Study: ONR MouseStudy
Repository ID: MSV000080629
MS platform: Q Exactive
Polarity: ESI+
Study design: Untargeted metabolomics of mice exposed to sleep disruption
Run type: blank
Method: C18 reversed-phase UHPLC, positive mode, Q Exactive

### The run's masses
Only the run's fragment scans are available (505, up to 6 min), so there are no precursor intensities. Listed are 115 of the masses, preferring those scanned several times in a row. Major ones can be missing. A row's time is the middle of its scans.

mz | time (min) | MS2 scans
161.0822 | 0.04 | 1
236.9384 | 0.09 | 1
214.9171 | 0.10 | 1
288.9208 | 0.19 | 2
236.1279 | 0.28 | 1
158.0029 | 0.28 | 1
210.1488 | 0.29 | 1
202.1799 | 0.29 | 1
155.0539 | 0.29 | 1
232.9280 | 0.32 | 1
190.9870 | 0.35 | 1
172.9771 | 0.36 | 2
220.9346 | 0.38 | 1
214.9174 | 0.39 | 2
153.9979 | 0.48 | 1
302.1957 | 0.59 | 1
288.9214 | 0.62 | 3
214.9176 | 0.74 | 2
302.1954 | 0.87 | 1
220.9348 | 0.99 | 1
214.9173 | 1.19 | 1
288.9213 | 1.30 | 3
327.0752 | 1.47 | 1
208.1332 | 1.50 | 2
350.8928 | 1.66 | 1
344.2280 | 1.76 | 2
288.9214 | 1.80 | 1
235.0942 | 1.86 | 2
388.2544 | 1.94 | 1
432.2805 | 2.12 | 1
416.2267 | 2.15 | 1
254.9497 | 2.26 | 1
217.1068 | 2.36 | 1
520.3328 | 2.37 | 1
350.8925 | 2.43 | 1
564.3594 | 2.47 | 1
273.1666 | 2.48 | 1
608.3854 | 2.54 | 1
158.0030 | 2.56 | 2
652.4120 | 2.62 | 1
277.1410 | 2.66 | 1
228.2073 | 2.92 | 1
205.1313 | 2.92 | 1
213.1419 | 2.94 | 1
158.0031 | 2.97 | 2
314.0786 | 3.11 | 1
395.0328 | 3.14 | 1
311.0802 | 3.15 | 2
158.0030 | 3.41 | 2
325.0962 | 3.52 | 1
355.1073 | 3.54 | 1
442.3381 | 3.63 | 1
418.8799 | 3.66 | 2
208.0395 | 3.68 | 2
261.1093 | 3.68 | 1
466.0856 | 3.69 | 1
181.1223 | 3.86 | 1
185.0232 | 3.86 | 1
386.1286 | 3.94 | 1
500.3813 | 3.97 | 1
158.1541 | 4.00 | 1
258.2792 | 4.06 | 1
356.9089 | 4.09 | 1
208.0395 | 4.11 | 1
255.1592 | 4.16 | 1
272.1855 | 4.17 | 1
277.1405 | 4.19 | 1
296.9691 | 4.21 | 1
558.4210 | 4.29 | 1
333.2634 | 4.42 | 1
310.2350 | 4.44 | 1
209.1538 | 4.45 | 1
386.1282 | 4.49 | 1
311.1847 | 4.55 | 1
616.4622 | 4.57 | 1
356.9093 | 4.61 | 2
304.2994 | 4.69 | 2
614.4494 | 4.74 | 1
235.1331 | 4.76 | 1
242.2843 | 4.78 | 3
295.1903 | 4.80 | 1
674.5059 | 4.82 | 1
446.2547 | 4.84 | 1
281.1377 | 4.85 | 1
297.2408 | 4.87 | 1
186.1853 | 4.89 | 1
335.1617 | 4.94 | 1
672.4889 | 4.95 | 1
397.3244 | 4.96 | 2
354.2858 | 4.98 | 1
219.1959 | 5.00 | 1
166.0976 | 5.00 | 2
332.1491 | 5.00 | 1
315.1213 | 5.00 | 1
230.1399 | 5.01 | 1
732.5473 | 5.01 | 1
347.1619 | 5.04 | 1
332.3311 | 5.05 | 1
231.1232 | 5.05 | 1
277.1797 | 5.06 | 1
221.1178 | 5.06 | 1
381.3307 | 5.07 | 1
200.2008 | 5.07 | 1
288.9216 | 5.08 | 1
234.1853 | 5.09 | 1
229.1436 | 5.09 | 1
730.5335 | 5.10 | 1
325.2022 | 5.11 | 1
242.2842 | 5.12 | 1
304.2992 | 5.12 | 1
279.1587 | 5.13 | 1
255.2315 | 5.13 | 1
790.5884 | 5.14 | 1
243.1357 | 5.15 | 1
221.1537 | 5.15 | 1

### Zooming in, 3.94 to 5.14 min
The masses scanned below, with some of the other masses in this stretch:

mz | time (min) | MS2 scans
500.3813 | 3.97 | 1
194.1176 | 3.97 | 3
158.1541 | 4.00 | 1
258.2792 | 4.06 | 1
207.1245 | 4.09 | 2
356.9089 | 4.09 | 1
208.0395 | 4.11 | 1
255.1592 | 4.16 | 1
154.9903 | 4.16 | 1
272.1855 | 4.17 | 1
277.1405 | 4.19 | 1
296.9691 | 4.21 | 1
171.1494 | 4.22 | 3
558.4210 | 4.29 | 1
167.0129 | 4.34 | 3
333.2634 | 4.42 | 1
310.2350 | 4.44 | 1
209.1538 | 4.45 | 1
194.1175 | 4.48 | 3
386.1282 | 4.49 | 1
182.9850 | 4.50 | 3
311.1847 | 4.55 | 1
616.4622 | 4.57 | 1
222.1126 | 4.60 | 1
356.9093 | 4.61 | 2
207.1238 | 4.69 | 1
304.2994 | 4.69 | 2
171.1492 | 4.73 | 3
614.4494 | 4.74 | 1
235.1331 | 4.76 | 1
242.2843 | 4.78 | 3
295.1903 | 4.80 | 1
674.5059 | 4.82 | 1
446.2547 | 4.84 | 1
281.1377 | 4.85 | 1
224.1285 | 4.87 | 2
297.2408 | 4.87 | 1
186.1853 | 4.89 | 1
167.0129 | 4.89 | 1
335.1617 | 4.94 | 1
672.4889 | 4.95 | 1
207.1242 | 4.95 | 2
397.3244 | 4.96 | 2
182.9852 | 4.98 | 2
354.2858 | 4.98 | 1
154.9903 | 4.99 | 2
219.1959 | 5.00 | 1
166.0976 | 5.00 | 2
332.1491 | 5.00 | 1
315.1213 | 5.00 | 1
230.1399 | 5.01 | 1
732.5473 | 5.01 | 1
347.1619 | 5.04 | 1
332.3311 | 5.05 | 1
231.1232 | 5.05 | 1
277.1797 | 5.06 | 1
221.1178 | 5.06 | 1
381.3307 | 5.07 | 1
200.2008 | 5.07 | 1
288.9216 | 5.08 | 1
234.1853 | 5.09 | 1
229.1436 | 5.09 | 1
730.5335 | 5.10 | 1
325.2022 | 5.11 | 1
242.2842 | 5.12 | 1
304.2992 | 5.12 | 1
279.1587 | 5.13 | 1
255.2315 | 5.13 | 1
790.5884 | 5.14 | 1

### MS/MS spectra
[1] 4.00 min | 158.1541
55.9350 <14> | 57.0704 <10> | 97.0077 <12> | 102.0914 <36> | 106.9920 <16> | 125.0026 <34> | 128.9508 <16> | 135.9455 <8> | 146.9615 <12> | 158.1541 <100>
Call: C9H20NO+; most likely C9H19NO as [M+H]+. No structure assigned.

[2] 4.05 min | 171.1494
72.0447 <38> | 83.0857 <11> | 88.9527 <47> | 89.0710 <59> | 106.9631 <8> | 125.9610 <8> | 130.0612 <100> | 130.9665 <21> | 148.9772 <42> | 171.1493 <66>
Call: Ion formula C9H19N2O+; adduct and structure open. A better scan would help confirm this. Much of the strong signal is not assigned to this ion.

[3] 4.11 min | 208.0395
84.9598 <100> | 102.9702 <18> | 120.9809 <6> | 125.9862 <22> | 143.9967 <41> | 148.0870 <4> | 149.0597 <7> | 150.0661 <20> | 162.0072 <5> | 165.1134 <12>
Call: Likely inorganic or metal-containing ion.

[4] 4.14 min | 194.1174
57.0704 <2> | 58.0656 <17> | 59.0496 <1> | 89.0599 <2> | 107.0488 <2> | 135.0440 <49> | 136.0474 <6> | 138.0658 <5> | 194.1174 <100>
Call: Tentatively (4-carboxyphenyl)methyl-trimethylazanium, C[N+](C)(C)Cc1ccc(C(=O)O)cc1 (C11H16NO2, [M]+).
Chance of each structure for C11H16NO2 [M]+: (4-carboxyphenyl)methyl-trimethylazanium, C[N+](C)(C)Cc1ccc(C(=O)O)cc1: 56%; (3-carboxyphenyl)methyl-trimethylazanium, C[N+](C)(C)Cc1cccc(C(=O)O)c1: 6%; not listed: 38%
Peak assignments: 58.0656 = C3H8N+ (C8H8O2 lost); 135.0440 = C8H7O2+ (C3H9N lost); 194.1174 = C11H16NO2+ (precursor)

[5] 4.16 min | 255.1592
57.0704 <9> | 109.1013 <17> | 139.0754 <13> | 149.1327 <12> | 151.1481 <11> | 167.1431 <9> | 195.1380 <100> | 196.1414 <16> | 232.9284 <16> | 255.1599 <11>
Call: C14H23O4+; most likely C14H22O4 as [M+H]+. No structure assigned.
Peak assignments: 57.0704 = C4H9+ (C10H14O4 lost); 109.1013 = C8H13+ (C6H10O4 lost); 139.0754 = C8H11O2+ (C6H12O2 lost); 149.1327 = C11H17+ (C3H6O4 lost); 151.1481 = C11H19+ (C3H4O4 lost); 167.1431 = C11H19O+ (C3H4O3 lost); 195.1380 = C12H19O2+ (C2H4O2 lost); 255.1599 = C14H23O4+ (precursor)

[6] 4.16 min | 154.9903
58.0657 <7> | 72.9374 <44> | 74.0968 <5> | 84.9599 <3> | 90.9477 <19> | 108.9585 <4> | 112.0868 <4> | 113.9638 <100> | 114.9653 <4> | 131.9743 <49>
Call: Likely inorganic or metal-containing ion.

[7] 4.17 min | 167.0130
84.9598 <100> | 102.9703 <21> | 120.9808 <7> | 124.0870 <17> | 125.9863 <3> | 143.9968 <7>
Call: Likely inorganic or metal-containing ion.

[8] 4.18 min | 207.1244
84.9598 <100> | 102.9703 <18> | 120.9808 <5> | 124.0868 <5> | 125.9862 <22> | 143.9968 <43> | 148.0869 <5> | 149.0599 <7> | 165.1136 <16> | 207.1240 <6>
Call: Ion formula probably C10H15N4O+. The call may need more than this one scan. Much of the strong signal is not assigned to this ion.

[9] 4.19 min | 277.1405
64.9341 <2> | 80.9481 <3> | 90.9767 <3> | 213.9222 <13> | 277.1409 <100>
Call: Elutes with scan 5, and together they fit one molecule, C14H22O4, as [M+H]+ there and [M+Na]+ here. So this ion is probably C14H22NaO4+.

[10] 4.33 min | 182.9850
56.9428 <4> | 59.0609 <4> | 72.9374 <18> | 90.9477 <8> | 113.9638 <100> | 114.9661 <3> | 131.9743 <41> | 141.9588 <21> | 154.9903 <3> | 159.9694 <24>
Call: Likely inorganic or metal-containing ion.

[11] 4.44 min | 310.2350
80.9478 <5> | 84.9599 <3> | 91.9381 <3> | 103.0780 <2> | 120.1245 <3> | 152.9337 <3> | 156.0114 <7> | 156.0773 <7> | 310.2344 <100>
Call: Ion formula C16H33NNaO3+; adduct and structure open. This ion alone may not settle the call.

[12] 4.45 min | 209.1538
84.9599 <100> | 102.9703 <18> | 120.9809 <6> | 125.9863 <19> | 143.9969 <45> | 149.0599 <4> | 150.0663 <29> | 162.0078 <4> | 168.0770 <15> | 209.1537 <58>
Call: Ion formula probably C13H21O2+. This ion alone may not settle the call. Much of the strong signal is not assigned to this ion.

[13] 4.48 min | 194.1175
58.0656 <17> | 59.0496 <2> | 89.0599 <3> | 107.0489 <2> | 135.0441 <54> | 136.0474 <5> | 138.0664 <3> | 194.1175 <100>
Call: Tentatively (4-carboxyphenyl)methyl-trimethylazanium, C[N+](C)(C)Cc1ccc(C(=O)O)cc1 (C11H16NO2, [M]+).
Chance of each structure for C11H16NO2 [M]+: (4-carboxyphenyl)methyl-trimethylazanium, C[N+](C)(C)Cc1ccc(C(=O)O)cc1: 57%; (3-carboxyphenyl)methyl-trimethylazanium, C[N+](C)(C)Cc1cccc(C(=O)O)c1: 6%; not listed: 37%
Peak assignments: 58.0656 = C3H8N+ (C8H8O2 lost); 135.0441 = C8H7O2+ (C3H9N lost); 194.1175 = C11H16NO2+ (precursor)

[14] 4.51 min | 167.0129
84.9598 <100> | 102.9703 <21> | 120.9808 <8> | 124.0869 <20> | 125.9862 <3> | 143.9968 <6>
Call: Likely inorganic or metal-containing ion.

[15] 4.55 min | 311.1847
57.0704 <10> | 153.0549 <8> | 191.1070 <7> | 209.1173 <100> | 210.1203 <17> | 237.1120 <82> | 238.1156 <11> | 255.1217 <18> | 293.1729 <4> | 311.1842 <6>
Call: C17H27O5+; most likely C17H26O5 as [M+H]+. No structure assigned.
Peak assignments: 57.0704 = C4H9+; 153.0549 = C8H9O3+ (C9H18O2 lost); 191.1070 = C12H15O2+ (C5H12O3 lost); 209.1173 = C12H17O3+ (C5H10O2 lost); 237.1120 = C13H17O4+ (C4H10O lost); 255.1217 = C13H19O5+ (C4H8 lost); 293.1729 = C17H25O4+ (H2O lost); 311.1842 = C17H27O5+ (precursor)

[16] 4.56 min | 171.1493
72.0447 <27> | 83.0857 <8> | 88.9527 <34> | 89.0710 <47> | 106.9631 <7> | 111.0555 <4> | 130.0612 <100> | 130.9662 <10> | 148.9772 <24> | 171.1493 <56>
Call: C9H19N2O+; most likely C9H18N2O as [M+H]+. No structure assigned. Much of the strong signal is not assigned to this ion.

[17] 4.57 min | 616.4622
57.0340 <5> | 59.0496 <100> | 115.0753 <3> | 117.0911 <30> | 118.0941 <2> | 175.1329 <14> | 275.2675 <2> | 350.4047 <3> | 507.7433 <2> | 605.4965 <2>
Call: Likely PPG (10), CC(O)COC(C)COC(C)COC(C)COC(C)COC(C)COC(C)COC(C)COC(C)COC(C)CO (C30H62O11, [M+NH4]+). Likely class: Organooxygen compounds.
Chance of each structure for C30H62O11 [M+NH4]+: PPG (10), CC(O)COC(C)COC(C)COC(C)COC(C)COC(C)COC(C)COC(C)COC(C)COC(C)CO: 81%; CC(O)COC(C)COC(C)COC(C)COC(C)COCC(C)OCC(C)OCC(C)OCC(C)OCC(C)O: 6%; not listed: 13%
Peak assignments: 57.0340 = C3H5O+; 59.0496 = C3H7O+; 117.0911 = C6H13O2+; 175.1329 = C9H19O3+

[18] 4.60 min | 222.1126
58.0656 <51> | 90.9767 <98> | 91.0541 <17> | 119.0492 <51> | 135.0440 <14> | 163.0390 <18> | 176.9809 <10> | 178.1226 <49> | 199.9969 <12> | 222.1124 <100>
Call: Ion formula C12H16NO3+; adduct and structure open.
Chance of each structure for C12H16NO3 [M]+: C[N+](C)(C)CC(=O)c1ccc(C(=O)O)cc1 (in silico): 9%; C[N+](C)(C)C(C(=O)O)C(=O)c1ccccc1 (in silico): 7%; not listed: 84%
Peak assignments: 58.0656 = C3H8N+ (C9H8O3 lost); 91.0541 = C7H7+ (C5H9NO3 lost); 119.0492 = C8H7O+ (C4H9NO2 lost); 135.0440 = C8H7O2+ (C4H9NO lost); 163.0390 = C9H7O3+ (C3H9N lost); 178.1226 = C11H16NO+ (CO2 lost); 222.1124 = C12H16NO3+ (precursor)

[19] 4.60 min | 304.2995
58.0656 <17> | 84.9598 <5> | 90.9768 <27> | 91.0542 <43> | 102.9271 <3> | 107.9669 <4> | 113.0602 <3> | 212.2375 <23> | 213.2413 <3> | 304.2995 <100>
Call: [M]+ of C21H38N: Benzododecinium, CCCCCCCCCCCC[N+](C)(C)Cc1ccccc1, or an isomer much like it. Likely class: Benzene and substituted derivatives. A better scan would help confirm this.
Peak assignments: 58.0656 = C3H8N+; 91.0542 = C7H7+; 212.2375 = C14H30N+ (C7H8 lost); 304.2995 = C21H38N+ (precursor)

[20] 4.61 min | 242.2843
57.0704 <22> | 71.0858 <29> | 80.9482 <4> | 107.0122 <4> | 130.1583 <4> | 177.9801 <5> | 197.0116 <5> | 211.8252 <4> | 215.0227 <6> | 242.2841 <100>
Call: Ion formula C16H36N+; adduct and structure open. Likely class: Organonitrogen compounds. A better scan would help confirm this.
Peak assignments: 57.0704 = C4H9+ (C12H27N lost); 71.0858 = C5H11+ (C11H25N lost); 130.1583 = C8H20N+ (C8H16 lost); 242.2841 = C16H36N+ (precursor)

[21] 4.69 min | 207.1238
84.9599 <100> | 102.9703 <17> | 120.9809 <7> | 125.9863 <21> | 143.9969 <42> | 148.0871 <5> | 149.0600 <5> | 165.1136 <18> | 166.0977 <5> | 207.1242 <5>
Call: Ion formula probably C10H15N4O+. The call may need more than this one scan. Much of the strong signal is not assigned to this ion.

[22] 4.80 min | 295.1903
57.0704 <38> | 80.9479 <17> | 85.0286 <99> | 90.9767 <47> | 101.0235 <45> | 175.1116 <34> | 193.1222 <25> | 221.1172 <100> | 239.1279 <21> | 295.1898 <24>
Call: C17H27O4+; most likely C17H26O4 as [M+H]+. No structure assigned.
Peak assignments: 57.0704 = C4H9+; 85.0286 = C4H5O2+; 101.0235 = C4H5O3+ (C13H22O lost); 175.1116 = C12H15O+ (C5H12O3 lost); 193.1222 = C12H17O2+ (C5H10O2 lost); 221.1172 = C13H17O3+ (C4H10O lost); 239.1279 = C13H19O4+ (C4H8 lost); 295.1898 = C17H27O4+ (precursor)

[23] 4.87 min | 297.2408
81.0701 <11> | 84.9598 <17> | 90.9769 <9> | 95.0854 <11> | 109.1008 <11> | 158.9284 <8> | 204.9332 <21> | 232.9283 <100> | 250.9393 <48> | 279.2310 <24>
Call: Likely inorganic or metal-containing ion.

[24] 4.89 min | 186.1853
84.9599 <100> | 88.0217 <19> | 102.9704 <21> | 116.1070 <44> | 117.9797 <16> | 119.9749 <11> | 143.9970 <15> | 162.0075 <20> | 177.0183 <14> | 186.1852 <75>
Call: C11H24NO+; most likely C11H23NO as [M+H]+. No structure assigned. Much of the strong signal is not assigned to this ion.

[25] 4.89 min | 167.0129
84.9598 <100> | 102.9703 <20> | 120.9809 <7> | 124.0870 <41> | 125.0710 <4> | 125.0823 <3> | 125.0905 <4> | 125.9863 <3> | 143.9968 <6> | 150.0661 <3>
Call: Probably not a sample metabolite as such: calcium adduct ion, CaC5H7N2O2+.

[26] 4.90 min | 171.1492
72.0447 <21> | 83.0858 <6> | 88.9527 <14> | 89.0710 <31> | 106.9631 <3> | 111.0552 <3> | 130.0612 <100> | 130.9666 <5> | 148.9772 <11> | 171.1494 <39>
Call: C9H19N2O+; most likely C9H18N2O as [M+H]+. No structure assigned. Much of the strong signal is not assigned to this ion.

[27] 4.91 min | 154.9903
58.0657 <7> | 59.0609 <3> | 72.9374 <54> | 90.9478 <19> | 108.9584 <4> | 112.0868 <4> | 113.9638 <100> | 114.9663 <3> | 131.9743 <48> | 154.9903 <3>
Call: Likely inorganic or metal-containing ion.

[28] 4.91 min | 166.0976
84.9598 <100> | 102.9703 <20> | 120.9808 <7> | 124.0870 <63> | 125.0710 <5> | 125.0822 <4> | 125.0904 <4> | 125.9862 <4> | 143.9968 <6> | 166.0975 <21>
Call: C8H12N3O+; most likely C8H11N3O as [M+H]+. No structure assigned. Much of the strong signal is not assigned to this ion.

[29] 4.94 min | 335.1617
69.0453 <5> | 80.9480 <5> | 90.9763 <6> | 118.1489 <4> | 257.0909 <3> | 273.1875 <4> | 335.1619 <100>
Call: Ion formula probably C20H24NaO3+. This ion alone may not settle the call.

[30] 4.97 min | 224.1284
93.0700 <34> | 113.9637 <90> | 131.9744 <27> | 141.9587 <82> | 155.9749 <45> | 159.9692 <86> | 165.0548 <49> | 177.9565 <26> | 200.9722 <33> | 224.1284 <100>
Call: Ion formula C12H18NO3+; adduct and structure open. A better scan would help confirm this. Much of the strong signal is not assigned to this ion.

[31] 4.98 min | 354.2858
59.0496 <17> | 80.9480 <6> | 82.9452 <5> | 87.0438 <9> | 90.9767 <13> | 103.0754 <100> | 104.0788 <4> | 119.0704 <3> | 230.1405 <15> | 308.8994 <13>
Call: C17H40NO6+; most likely C17H36O6 as [M+NH4]+. No structure assigned. Likely class: Organooxygen compounds.
Chance of each structure for C17H36O6 [M+NH4]+: CCCCCCOCCOCCOCCOCCOCCOC: 15%; not listed: 85%
Peak assignments: 59.0496 = C3H7O+; 87.0438 = C4H7O2+; 103.0754 = C5H11O2+

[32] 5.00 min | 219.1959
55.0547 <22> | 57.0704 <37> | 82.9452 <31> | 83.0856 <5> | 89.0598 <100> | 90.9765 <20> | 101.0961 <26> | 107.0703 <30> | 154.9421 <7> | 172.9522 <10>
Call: Likely 1-[2-(2-butoxyethoxy)ethoxy]butane, CCCCOCCOCCOCCCC (C12H26O3, [M+H]+). Likely class: Organooxygen compounds.
Chance of each structure for C12H26O3 [M+H]+: 1-[2-(2-butoxyethoxy)ethoxy]butane, CCCCOCCOCCOCCCC: 70%; not listed: 30%
Peak assignments: 55.0547 = C4H7+; 57.0704 = C4H9+ (*CCCC); 83.0856 = C6H11+; 101.0961 = C6H13O+ (*CCOCCCC); 107.0703 = C4H11O3+ (C8H16 lost)

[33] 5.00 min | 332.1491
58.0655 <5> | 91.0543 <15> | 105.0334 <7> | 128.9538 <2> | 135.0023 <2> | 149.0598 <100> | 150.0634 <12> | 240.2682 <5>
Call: Best structure, with high confidence: Diethylene glycol dibenzoate, O=C(OCCOCCOC(=O)c1ccccc1)c1ccccc1 (C18H18O5, [M+NH4]+). Likely class: Benzene and substituted derivatives.
Chance of each structure for C18H18O5 [M+NH4]+: Diethylene glycol dibenzoate, O=C(OCCOCCOC(=O)c1ccccc1)c1ccccc1: 95%; not listed: 5%
Peak assignments: 91.0543 = C7H7+; 105.0334 = C7H5O+ benzoyl; 149.0598 = C9H9O2+ (*CCOC(=O)c1ccccc1)

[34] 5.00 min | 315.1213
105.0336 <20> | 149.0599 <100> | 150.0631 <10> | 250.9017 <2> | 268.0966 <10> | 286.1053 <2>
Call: Elutes with scan 33, and the two masses fit one molecule, C18H18O5, as [M+NH4]+ there and [M+H]+ here. That would make the ion C18H19O5+.
Peak assignments: 105.0336 = C7H5O+; 149.0599 = C9H9O2+ (C9H10O3 lost)

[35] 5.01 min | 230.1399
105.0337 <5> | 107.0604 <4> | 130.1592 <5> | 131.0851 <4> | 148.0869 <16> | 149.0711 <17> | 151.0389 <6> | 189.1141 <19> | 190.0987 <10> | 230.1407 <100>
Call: Ion formula probably C12H16N5+. A better scan would help confirm this.

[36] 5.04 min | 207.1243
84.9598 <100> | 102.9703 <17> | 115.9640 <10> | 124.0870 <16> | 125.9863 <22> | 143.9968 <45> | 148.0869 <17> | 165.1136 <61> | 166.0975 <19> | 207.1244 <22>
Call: Ion formula C10H15N4O+; adduct and structure open. A better scan would help confirm this. Much of the strong signal is not assigned to this ion.

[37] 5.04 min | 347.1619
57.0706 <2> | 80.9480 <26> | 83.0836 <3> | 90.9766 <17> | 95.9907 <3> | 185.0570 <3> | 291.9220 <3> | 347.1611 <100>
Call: Ion formula probably C18H28KO4+. This ion alone may not settle the call.

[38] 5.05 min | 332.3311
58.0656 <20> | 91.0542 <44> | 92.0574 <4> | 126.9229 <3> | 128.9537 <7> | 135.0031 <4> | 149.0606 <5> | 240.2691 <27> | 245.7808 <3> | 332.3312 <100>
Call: [M]+ of C23H42N; probably Benzyl-dimethyl-tetradecylammonium, CCCCCCCCCCCCCC[N+](C)(C)Cc1ccccc1 or a near isomer. A better scan would help confirm this.
Peak assignments: 58.0656 = C3H8N+; 91.0542 = C7H7+; 240.2691 = C16H34N+ (C7H8 lost); 332.3312 = C23H42N+ (precursor)

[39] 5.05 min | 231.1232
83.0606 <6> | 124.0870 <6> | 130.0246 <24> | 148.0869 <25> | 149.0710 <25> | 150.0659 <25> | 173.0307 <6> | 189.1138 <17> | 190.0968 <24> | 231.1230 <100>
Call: Ion formula C12H15N4O+; adduct and structure open. A better scan would help confirm this.
Peak assignments: 83.0606 = C4H7N2+ (C8H8N2O lost); 124.0870 = C6H10N3+ (C6H5NO lost); 148.0869 = C8H10N3+ (C4H5NO lost); 149.0710 = C8H9N2O+ (C4H6N2 lost); 150.0659 = C7H8N3O+ (C5H7N lost); 189.1138 = C10H13N4+ (C2H2O lost); 190.0968 = C10H12N3O+ (C2H3N lost); 231.1230 = C12H15N4O+ (precursor)

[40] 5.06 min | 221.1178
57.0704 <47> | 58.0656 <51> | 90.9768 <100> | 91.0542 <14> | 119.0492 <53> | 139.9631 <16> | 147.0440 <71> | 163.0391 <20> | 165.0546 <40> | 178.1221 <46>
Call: C13H17O3+; most likely C13H16O3 as [M+H]+. No structure assigned. Likely class: Cinnamic acids and derivatives.
Chance of each structure for C13H16O3 [M+H]+: 3-(4-butoxyphenyl)prop-2-enoic acid, CCCCOc1ccc(C=CC(=O)O)cc1: 9%; 3-[4-(2-methylpropoxy)phenyl]prop-2-enoic acid, CC(C)COc1ccc(C=CC(=O)O)cc1: 7%; 3-(3-tert-butyl-4-hydroxyphenyl)prop-2-enoic acid, CC(C)(C)c1cc(C=CC(=O)O)ccc1O: 3%; not listed: 81%
Peak assignments: 57.0704 = C4H9+ (C9H8O3 lost); 91.0542 = C7H7+ (C6H10O3 lost); 119.0492 = C8H7O+ (C5H10O2 lost); 147.0440 = C9H7O2+ (C4H10O lost); 163.0391 = C9H7O3+ (C4H10 lost); 165.0546 = C9H9O3+ (C4H8 lost)

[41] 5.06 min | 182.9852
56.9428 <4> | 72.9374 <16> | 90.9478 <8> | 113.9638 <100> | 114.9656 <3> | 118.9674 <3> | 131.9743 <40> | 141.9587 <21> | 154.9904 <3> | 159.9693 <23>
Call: Likely inorganic or metal-containing ion.

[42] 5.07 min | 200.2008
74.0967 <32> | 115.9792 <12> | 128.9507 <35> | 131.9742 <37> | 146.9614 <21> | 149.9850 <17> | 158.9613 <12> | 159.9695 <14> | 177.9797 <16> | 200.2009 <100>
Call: Ion formula C12H26NO+; adduct and structure open. A better scan would help confirm this. Much of the strong signal is not assigned to this ion.

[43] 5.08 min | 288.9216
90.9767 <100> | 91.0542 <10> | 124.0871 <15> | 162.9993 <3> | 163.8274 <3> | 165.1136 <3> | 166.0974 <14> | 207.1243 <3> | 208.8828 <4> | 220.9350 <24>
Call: Likely inorganic or metal-containing ion.

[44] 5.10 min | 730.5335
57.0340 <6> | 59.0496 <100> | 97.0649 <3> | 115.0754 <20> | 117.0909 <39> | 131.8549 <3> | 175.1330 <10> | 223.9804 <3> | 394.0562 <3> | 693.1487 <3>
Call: Ion formula probably C36H76NO13+.
Chance of each structure for C36H72O13 [M+NH4]+: CC(O)COC(C)COC(C)COC(C)COC(C)COC(C)COC(C)COC(C)COC(C)COC(C)COC(C)COCC1CO1 (in silico): 12%; not listed: 88%
Peak assignments: 57.0340 = C3H5O+; 59.0496 = C3H7O+; 115.0754 = C6H11O2+; 117.0909 = C6H13O2+; 175.1330 = C9H19O3+

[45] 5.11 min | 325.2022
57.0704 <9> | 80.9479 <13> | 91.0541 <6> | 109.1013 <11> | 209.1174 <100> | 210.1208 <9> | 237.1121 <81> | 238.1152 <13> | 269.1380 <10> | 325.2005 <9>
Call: C18H29O5+; most likely C18H28O5 as [M+H]+. No structure assigned. A better scan would help confirm this.
Peak assignments: 57.0704 = C4H9+; 91.0541 = C7H7+; 109.1013 = C8H13+; 209.1174 = C12H17O3+ (C6H12O2 lost); 237.1121 = C13H17O4+ (C5H12O lost); 269.1380 = C14H21O5+ (C4H8 lost); 325.2005 = C18H29O5+ (precursor)

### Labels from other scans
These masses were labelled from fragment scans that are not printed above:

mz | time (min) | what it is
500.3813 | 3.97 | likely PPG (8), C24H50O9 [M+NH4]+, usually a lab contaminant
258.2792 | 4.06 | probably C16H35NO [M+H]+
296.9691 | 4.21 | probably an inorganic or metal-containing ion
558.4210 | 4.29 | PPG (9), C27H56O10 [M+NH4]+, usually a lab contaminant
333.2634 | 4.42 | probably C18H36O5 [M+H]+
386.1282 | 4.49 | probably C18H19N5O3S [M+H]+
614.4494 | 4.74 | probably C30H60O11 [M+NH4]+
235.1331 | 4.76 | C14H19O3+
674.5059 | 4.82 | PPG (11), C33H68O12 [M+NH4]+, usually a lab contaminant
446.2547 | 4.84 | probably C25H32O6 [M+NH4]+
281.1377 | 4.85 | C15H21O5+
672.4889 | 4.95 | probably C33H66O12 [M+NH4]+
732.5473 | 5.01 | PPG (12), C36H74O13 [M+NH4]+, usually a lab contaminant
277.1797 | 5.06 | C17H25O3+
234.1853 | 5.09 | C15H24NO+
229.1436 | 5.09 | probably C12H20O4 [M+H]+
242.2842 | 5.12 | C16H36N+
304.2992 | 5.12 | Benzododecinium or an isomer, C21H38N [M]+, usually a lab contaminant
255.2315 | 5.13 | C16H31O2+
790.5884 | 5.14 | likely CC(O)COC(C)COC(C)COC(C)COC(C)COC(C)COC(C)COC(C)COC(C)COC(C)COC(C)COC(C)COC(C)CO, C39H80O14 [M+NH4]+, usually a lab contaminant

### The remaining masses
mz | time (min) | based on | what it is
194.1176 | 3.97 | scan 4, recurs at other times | tentatively (4-carboxyphenyl)methyl-trimethylazanium, C11H16NO2 [M]+, usually a lab contaminant (perhaps background, or a peak's tail)
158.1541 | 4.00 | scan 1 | probably C9H19NO [M+H]+
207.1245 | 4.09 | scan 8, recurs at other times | tentatively C10H15N4O+ (the spectrum may be mixed) (perhaps background, or a peak's tail)
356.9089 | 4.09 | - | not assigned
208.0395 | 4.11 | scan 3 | probably an inorganic or metal-containing ion
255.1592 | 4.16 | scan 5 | probably C14H22O4 [M+H]+
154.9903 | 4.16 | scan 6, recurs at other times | probably an inorganic or metal-containing ion (perhaps background, or a peak's tail)
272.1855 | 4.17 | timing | probably [M+NH4]+ of the molecule that gives 255.1592 (C14H22O4)
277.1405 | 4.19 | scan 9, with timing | probably [M+Na]+ of the molecule that gives 255.1592 (C14H22O4)
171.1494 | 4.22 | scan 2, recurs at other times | probably C9H19N2O+ (the spectrum may be mixed) (perhaps background, or a peak's tail)
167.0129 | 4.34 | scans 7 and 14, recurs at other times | probably an inorganic or metal-containing ion (perhaps background, or a peak's tail)
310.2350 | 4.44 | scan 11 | probably C16H33NNaO3+
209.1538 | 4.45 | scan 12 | tentatively C13H21O2+ (the spectrum may be mixed)
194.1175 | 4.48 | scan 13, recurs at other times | tentatively (4-carboxyphenyl)methyl-trimethylazanium, C11H16NO2 [M]+, usually a lab contaminant (perhaps background, or a peak's tail)
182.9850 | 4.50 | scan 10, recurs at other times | probably an inorganic or metal-containing ion (perhaps background, or a peak's tail)
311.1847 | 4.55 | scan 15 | probably C17H26O5 [M+H]+
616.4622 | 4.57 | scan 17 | likely PPG (10), C30H62O11 [M+NH4]+, usually a lab contaminant
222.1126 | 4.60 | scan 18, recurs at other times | C12H16NO3+ (perhaps background, or a peak's tail)
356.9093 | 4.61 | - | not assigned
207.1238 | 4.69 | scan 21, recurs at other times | tentatively C10H15N4O+ (the spectrum may be mixed) (perhaps background, or a peak's tail)
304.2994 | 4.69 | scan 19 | likely Benzododecinium or an isomer, C21H38N [M]+, usually a lab contaminant
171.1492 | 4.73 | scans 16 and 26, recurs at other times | probably C9H18N2O [M+H]+ (the spectrum may be mixed) (perhaps background, or a peak's tail)
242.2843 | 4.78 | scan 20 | probably C16H36N+
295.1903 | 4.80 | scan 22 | probably C17H26O4 [M+H]+
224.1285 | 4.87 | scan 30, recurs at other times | probably C12H18NO3+ (the spectrum may be mixed) (perhaps background, or a peak's tail)
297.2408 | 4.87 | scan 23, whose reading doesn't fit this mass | not assigned
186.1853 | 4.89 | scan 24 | probably C11H23NO [M+H]+ (the spectrum may be mixed)
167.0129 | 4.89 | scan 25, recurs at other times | probably a calcium adduct ion (perhaps background, or a peak's tail)
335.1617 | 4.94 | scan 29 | tentatively C20H24NaO3+
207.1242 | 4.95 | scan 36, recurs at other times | probably C10H15N4O+ (the spectrum may be mixed) (perhaps background, or a peak's tail)
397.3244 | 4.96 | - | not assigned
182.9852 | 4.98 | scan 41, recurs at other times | probably an inorganic or metal-containing ion (perhaps background, or a peak's tail)
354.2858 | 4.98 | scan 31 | probably C17H36O6 [M+NH4]+
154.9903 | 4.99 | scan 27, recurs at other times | probably an inorganic or metal-containing ion (perhaps background, or a peak's tail)
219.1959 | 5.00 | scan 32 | likely 1-[2-(2-butoxyethoxy)ethoxy]butane, C12H26O3 [M+H]+, usually a lab contaminant
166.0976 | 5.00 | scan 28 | probably C8H11N3O [M+H]+ (the spectrum may be mixed)
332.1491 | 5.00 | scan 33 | Diethylene glycol dibenzoate, C18H18O5 [M+NH4]+, usually a lab contaminant
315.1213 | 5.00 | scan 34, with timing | probably [M+H]+ of the molecule that gives 332.1491 (Diethylene glycol dibenzoate), usually a lab contaminant
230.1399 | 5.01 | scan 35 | tentatively C12H16N5+
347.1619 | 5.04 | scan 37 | tentatively C18H28KO4+
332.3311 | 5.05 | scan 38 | likely Benzyl-dimethyl-tetradecylammonium or an isomer, C23H42N [M]+, usually a lab contaminant
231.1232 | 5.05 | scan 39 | probably C12H15N4O+
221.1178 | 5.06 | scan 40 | probably C13H16O3 [M+H]+
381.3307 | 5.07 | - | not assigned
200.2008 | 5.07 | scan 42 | probably C12H26NO+ (the spectrum may be mixed)
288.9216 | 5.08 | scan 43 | probably an inorganic or metal-containing ion
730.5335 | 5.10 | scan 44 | tentatively C36H76NO13+
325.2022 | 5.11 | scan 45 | probably C18H28O5 [M+H]+
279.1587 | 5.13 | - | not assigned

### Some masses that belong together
- At 4.16 min, 3 masses probably come from one molecule, C14H22O4: 255.1592 [M+H]+, 277.1405 [M+Na]+ and 272.1855 [M+NH4]+.
- At 5.00 min, 2 masses probably come from one molecule, Diethylene glycol dibenzoate (C18H18O5), usually a lab contaminant: 332.1491 [M+NH4]+ and 315.1213 [M+H]+.